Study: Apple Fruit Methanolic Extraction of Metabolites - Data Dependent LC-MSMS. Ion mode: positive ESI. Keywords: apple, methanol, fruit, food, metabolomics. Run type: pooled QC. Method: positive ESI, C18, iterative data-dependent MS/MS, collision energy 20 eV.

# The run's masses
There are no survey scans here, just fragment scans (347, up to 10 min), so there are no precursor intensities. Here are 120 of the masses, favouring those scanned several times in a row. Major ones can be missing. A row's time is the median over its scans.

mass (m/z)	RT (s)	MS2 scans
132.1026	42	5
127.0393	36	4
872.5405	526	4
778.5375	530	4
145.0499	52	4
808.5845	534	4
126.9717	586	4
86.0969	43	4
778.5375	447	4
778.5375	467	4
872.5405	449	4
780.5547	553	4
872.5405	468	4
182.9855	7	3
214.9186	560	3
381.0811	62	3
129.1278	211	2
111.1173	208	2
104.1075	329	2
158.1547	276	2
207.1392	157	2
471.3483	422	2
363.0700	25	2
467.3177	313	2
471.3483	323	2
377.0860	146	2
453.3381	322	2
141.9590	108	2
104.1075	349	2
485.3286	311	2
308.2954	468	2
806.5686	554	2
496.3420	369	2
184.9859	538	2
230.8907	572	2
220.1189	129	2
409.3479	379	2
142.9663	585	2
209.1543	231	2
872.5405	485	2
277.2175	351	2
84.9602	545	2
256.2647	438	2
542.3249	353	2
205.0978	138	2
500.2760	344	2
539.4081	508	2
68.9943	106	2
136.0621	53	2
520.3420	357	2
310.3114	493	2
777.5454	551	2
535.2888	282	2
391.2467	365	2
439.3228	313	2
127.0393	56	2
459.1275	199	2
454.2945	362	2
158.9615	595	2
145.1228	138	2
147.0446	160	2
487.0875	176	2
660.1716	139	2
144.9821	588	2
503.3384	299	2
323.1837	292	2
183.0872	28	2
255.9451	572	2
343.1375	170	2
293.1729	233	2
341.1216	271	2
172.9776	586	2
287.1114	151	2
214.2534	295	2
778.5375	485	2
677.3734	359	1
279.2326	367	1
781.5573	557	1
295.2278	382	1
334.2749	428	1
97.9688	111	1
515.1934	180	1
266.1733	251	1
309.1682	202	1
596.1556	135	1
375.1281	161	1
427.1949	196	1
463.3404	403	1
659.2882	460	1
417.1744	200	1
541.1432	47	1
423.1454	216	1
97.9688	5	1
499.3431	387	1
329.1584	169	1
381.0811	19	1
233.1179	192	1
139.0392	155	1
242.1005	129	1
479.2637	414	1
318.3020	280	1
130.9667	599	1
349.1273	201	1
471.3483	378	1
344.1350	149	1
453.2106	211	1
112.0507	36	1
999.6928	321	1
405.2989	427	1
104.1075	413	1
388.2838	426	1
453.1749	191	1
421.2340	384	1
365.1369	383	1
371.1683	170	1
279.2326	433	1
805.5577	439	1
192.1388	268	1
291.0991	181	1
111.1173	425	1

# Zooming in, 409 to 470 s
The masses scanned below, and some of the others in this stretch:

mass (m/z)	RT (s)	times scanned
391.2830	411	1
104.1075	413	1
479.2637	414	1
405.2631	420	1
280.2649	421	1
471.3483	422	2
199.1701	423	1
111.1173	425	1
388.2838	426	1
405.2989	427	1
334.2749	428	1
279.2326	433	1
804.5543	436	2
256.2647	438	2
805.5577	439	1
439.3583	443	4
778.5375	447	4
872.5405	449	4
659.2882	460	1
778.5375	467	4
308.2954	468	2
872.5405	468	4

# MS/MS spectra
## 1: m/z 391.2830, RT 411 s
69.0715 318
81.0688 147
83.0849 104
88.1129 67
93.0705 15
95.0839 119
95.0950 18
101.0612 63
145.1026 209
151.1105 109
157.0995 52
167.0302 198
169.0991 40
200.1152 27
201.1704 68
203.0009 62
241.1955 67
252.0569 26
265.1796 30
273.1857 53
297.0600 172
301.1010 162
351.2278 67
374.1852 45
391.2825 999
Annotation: By mass alone: 88.1129 C5H14N+, 83.0849 C6H11+. No confident formula. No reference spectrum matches.

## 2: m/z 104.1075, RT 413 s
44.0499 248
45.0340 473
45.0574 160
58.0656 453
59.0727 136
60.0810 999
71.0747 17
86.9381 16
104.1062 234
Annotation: Level 2: Choline | C5H14NO | [M]+ | C(O)C[N+](C)(C)C.
Peak assignments: 104.1062 C5H14NO+ precursor; 60.0810 C3H10N+ protonated trimethylamine; 58.0656 C3H8N+ dimethyliminium; 45.0340 C2H5O+ (loss of C3H9N); 44.0499 C2H6N+ (loss of C3H8O)

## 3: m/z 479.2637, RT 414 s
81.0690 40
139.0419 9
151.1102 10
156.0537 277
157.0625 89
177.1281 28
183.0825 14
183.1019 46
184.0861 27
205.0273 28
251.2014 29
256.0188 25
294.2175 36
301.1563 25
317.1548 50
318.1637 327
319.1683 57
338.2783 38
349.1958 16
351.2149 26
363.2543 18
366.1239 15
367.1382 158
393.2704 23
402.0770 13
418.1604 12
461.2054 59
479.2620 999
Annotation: Tentative composition C25H44NaO3S2+. Confidence 0.65.
Peak assignments: 479.2620 C25H44NaO3S2+ precursor; 367.1382 C17H28NaO3S2+; 351.2149 C19H36NaS2+; 318.1637 C17H27NaO2S+•; 317.1548 C17H26NaO2S+; 251.2014 C16H27O2+; 183.1019 C10H15O3+; 183.0825 C8H16NaOS+; 177.1281 C12H17O+; 157.0625 C9H10NaO+

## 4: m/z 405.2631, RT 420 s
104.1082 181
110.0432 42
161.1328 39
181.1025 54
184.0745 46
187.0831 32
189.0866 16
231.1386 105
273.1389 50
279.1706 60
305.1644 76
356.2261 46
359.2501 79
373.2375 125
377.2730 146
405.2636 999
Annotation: Precursor loses CH4O to 373.2375. By mass alone: 161.1328 C12H17+, 104.1082 C5H14NO+. No confident formula. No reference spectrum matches.

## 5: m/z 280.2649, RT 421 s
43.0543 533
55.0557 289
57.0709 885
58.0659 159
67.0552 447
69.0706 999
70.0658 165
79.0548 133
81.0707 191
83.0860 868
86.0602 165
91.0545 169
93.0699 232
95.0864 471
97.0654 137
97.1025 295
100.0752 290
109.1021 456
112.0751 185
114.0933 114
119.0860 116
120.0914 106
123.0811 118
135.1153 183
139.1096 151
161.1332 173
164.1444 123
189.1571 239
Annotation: Composition C18H34NO+; not identified further. Confidence 1.00.
Peak assignments: 164.1444 C11H18N+; 123.0811 C8H11O+; 119.0860 C9H11+; 112.0751 C6H10NO+; 109.1021 C8H13+; 100.0752 C5H10NO+; 97.0654 C6H9O+; 95.0864 C7H11+; 93.0699 C7H9+; 91.0545 C7H7+; 86.0602 C4H8NO+; 83.0860 C6H11+; 81.0707 C6H9+; 79.0548 C6H7+; 70.0658 C4H8N+; 69.0706 C5H9+; 67.0552 C5H7+; 58.0659 C3H8N+; 57.0709 C4H9+; 43.0543 C3H7+

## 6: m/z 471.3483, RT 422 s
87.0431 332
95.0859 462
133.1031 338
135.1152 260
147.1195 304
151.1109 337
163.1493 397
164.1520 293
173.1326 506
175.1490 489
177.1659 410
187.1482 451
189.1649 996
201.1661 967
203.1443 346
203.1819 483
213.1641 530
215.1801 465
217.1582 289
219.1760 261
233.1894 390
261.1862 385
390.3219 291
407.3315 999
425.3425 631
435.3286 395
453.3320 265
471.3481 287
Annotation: C30H47O4+; most likely C30H46O4 as [M+H]+. No structure assigned. Confidence 0.84.
Candidates for C30H46O4 [M+H]+, with the chance of each: Gypsogenin, CC1(C)CCC2(C(=O)O)CCC3(C)C(=CCC4C5(C)CCC(O)C(C)(C=O)C5CCC43C)C2C1 (28%); C=C(C)C1CCC2(C(=O)O)CCC3(C)C(CCC4C5(C)CCC(=O)C(C)(C)C5C(O)CC43C)C12 (14%); Virgatic acid, CC1(C)CCC2(C(=O)O)CCC3(C)C(=CCC4C5(C)C(=O)CC(O)C(C)(C)C5CCC43C)C2C1 (7%); Lantic acid, CC1CCC2(C(=O)O)CCC3(C)C(=CCC4C56CCC(O)(OC5)C(C)(C)C6CCC43C)C2C1C (6%); 6beta-Hydroxy-3-oxo-12-oleanen-28-oic acid, CC1(C)CCC2(C(=O)O)CCC3(C)C(=CCC4C5(C)CCC(=O)C(C)(C)C5C(O)CC43C)C2C1 (5%); none of these (40%)
Peak assignments: 471.3481 C30H47O4+ precursor; 435.3286 C30H43O2+ (loss of 2 H2O); 425.3425 C29H45O2+ (loss of CH2O2); 407.3315 C29H43O+ (loss of CH2O2 + H2O); 261.1862 C17H25O2+; 233.1894 C16H25O+; 219.1760 C15H23O+; 217.1582 C15H21O+; 215.1801 C16H23+; 213.1641 C16H21+; 203.1443 C14H19O+; 189.1649 C14H21+; 187.1482 C14H19+; 175.1490 C13H19+; 173.1326 C13H17+; 163.1493 C12H19+; 95.0859 C7H11+

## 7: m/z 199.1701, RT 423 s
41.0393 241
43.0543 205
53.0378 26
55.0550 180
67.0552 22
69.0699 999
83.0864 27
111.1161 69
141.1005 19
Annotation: Composition C12H23O2+; not identified further. Confidence 1.00.
Candidates for C12H24O3 [M+H-H2O]+, with the chance of each: CC(C)C(=O)OCC(C)(C)C(O)C(C)C (11%); none of these (89%)
Peak assignments: 69.0699 C5H9+; 55.0550 C4H7+; 43.0543 C3H7+; 41.0393 C3H5+

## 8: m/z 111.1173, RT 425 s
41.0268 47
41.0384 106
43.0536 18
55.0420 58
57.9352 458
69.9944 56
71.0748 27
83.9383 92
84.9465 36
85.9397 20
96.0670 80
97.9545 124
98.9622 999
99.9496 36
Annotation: Tentative composition C8H15+. Much of the strong signal is not assigned to this ion.

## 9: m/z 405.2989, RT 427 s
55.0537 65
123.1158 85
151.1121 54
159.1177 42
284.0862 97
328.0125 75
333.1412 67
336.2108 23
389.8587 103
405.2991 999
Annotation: By mass alone: 159.1177 C12H15+, 55.0537 C4H7+. No confident formula. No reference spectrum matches.

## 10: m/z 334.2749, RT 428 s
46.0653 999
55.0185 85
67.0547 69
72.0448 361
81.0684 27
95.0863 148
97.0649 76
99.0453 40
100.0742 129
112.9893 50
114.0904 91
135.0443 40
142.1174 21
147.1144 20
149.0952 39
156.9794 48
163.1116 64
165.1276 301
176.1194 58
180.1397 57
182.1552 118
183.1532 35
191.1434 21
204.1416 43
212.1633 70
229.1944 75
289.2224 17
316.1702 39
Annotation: Composition C21H36NO2+; not identified further. Confidence 0.92.
Candidates for C21H32O2 [M+NH4]+, with the chance of each: Calusterone, CC1CC2=CC(=O)CCC2(C)C2CCC3(C)C(CCC3(C)O)C12 (28%); pregnenolone, CC(=O)C1CCC2C3CC=C4CC(O)CCC4(C)C3CCC12C (12%); 5beta-pregnan-3,20-dione, CC(=O)C1CCC2C3CCC4CC(=O)CCC4(C)C3CCC12C (8%); none of these (52%)
Peak assignments: 182.1552 C11H20NO+; 180.1397 C11H18NO+; 165.1276 C11H17O+; 163.1116 C11H15O+; 135.0443 C8H7O2+; 99.0453 C5H7O2+; 97.0649 C6H9O+; 95.0863 C7H11+; 72.0448 C3H6NO+; 67.0547 C5H7+; 55.0185 C3H3O+; 46.0653 C2H8N+

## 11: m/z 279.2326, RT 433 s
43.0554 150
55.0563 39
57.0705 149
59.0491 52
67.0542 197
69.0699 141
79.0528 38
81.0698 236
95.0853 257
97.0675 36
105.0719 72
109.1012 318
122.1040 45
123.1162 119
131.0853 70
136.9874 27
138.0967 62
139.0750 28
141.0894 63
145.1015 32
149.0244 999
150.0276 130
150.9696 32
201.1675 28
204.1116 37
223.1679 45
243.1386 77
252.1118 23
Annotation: Tentative composition C18H31O2+. Confidence 0.79.
Peak assignments: 131.0853 C10H11+; 123.1162 C9H15+; 109.1012 C8H13+; 95.0853 C7H11+; 81.0698 C6H9+; 69.0699 C5H9+; 67.0542 C5H7+; 59.0491 C3H7O+; 57.0705 C4H9+

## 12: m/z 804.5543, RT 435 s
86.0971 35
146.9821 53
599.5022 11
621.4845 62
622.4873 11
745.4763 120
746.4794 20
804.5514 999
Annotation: C44H80NNaO8P+; most likely C44H80NO8P as [M+Na]+. No structure assigned. Confidence 0.71. Class: Glycerophospholipids.
Peak assignments: 804.5514 C44H80NNaO8P+ precursor; 745.4763 C41H71NaO8P+ (loss of C3H9N); 146.9821 C2H5NaO4P+; 86.0971 C5H12N+

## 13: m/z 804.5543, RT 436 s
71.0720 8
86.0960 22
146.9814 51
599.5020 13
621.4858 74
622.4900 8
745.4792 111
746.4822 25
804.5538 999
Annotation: C44H80NNaO8P+; most likely C44H80NO8P as [M+Na]+. No structure assigned. Confidence 0.71.
Peak assignments: 804.5538 C44H80NNaO8P+ precursor; 745.4792 C41H71NaO8P+ (loss of C3H9N); 146.9814 C2H5NaO4P+; 86.0960 C5H12N+

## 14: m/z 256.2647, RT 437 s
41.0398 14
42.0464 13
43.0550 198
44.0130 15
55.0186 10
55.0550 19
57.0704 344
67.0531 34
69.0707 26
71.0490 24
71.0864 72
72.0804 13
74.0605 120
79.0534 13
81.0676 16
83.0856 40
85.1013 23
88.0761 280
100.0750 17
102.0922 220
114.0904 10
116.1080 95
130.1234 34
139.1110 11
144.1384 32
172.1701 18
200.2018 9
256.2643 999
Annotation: Palmitamide, C16H33NO, [M+H]+, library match (level 2). SMILES CCCCCCCCCCCCCCCC(N)=O Lipid shorthand: FA 16:0 amide. Chain, branch and double-bond positions are not determined.
Peak assignments: 256.2643 C16H34NO+ precursor; 130.1234 C7H16NO+; 116.1080 C6H14NO+; 102.0922 C5H12NO+; 88.0761 C4H10NO+; 85.1013 C6H13+; 83.0856 C6H11+; 74.0605 C3H8NO+; 71.0864 C5H11+; 71.0490 C4H7O+; 69.0707 C5H9+; 57.0704 C4H9+; 55.0550 C4H7+

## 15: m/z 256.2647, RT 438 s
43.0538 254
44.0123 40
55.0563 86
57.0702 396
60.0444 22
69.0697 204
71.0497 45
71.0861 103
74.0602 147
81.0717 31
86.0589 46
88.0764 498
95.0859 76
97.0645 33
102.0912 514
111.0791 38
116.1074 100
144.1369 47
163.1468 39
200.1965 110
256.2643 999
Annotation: Likely Palmitamide, CCCCCCCCCCCCCCCC(N)=O or a close isomer (C16H33NO, [M+H]+). Confidence 0.85. Class: Fatty Acyls.
Peak assignments: 256.2643 C16H34NO+ precursor; 116.1074 C6H14NO+; 102.0912 C5H12NO+; 97.0645 C6H9O+; 95.0859 C7H11+; 88.0764 C4H10NO+; 74.0602 C3H8NO+; 71.0861 C5H11+; 71.0497 C4H7O+; 69.0697 C5H9+; 60.0444 C2H6NO+; 57.0702 C4H9+; 44.0123 CH2NO+; 43.0538 C3H7+

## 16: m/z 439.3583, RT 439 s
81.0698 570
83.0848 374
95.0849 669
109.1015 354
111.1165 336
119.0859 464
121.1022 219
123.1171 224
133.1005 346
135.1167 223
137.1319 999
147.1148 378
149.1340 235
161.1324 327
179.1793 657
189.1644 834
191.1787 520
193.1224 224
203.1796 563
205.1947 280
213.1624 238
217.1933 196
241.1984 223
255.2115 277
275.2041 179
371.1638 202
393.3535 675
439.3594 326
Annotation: Composition C30H47O2+; not identified further. Confidence 0.99.
Peak assignments: 439.3594 C30H47O2+ precursor; 393.3535 C29H45+ (loss of CH2O2); 255.2115 C19H27+; 205.1947 C15H25+; 203.1796 C15H23+; 193.1224 C12H17O2+; 189.1644 C14H21+; 179.1793 C13H23+; 161.1324 C12H17+; 137.1319 C10H17+; 135.1167 C10H15+; 123.1171 C9H15+; 121.1022 C9H13+; 119.0859 C9H11+; 111.1165 C8H15+; 109.1015 C8H13+; 95.0849 C7H11+; 83.0848 C6H11+; 81.0698 C6H9+

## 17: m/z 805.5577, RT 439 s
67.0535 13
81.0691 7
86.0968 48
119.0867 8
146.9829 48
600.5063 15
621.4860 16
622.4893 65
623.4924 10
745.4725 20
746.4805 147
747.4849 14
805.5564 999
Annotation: Composition C44H80NNaO8P+; not identified further. Confidence 0.93. Class: Glycerophospholipids. The selected precursor is its M+1 isotope peak.

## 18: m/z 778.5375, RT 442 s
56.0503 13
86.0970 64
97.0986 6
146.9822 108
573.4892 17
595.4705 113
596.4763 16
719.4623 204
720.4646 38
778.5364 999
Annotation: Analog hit: PC 34:1 | [M+Na]+ | delta -4.0313 | -H4. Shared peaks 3, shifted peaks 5. That gives C42H78NO8P ([M+Na]+). Most simply four fewer hydrogens (two more double bonds or rings), position undetermined.
Peak assignments: 778.5364 C42H78NNaO8P+ precursor; 719.4623 C39H69NaO8P+ (loss of C3H9N); 146.9822 C2H5NaO4P+; 86.0970 C5H12N+

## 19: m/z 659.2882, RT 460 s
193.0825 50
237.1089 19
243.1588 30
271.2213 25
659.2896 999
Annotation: Tentative composition C33H50NaO8P2+. This ion alone may not settle the call.

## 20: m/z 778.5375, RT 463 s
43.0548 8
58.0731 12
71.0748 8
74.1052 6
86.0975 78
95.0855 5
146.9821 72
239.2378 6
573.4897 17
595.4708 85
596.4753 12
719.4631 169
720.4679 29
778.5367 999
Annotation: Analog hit: PC 34:1 | [M+Na]+ | delta -4.0313 | -H4. 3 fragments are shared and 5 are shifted. Formula C42H78NO8P, [M+Na]+. Probably four fewer hydrogens (two more double bonds or rings); the site is not known.
Peak assignments: 778.5367 C42H78NNaO8P+ precursor; 719.4631 C39H69NaO8P+ (loss of C3H9N); 239.2378 C16H31O+; 146.9821 C2H5NaO4P+; 86.0975 C5H12N+

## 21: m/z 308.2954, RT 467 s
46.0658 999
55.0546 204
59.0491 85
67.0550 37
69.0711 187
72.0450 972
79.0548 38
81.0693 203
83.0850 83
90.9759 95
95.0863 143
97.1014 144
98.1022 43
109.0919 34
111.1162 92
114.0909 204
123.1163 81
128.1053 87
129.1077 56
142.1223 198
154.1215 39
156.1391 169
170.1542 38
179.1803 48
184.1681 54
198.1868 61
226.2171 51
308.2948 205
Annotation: A weak lead: FA 18:2 amide of dimethylamine, C20H37NO, [M+H]+. Confidence 0.66.
Peak assignments: 308.2948 C20H38NO+ precursor; 226.2171 C14H28NO+ (loss of C6H10); 198.1868 C12H24NO+; 179.1803 C13H23+; 156.1391 C9H18NO+; 142.1223 C8H16NO+; 123.1163 C9H15+; 114.0909 C6H12NO+; 111.1162 C8H15+; 97.1014 C7H13+; 95.0863 C7H11+; 83.0850 C6H11+; 81.0693 C6H9+; 72.0450 C3H6NO+; 59.0491 C3H7O+; 55.0546 C4H7+; 46.0658 C2H8N+

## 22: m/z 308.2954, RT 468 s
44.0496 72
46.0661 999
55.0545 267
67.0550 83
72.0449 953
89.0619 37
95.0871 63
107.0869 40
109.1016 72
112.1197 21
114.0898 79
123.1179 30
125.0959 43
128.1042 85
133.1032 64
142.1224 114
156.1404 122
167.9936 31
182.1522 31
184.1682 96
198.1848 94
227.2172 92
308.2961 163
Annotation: A weak lead: FA 18:2 amide of dimethylamine, C20H37NO, [M+H]+. Confidence 0.69.
Peak assignments: 308.2961 C20H38NO+ precursor; 198.1848 C12H24NO+; 142.1224 C8H16NO+; 125.0959 C8H13O+; 109.1016 C8H13+; 72.0449 C3H6NO+; 67.0550 C5H7+; 55.0545 C4H7+; 46.0661 C2H8N+; 44.0496 C2H6N+

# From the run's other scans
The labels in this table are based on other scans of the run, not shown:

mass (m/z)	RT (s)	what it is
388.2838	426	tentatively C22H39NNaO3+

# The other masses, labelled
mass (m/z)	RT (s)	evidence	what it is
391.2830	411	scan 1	no label
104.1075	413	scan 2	putatively Choline, C5H14NO [M]+
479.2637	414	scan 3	tentatively C25H44NaO3S2+
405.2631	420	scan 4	no label
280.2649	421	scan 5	C18H34NO+
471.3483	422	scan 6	probably C30H46O4 [M+H]+
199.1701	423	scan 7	C12H23O2+
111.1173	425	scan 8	tentatively C8H15+ (the spectrum may be mixed)
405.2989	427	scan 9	no label
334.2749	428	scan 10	C21H36NO2+
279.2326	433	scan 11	tentatively C18H31O2+
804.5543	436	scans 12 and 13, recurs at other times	probably C44H80NO8P [M+Na]+ (perhaps background, or a peak's tail)
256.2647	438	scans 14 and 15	putatively Palmitamide or an isomer, C16H33NO [M+H]+, usually a lab contaminant
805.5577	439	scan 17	perhaps an isotope peak of C44H80NNaO8P+
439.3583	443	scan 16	C30H47O2+
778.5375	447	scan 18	probably C42H78NO8P [M+Na]+
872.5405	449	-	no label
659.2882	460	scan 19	tentatively C33H50NaO8P2+
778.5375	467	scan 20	probably C42H78NO8P [M+Na]+
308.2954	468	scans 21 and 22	tentatively FA 18:2 amide of dimethylamine, C20H37NO [M+H]+
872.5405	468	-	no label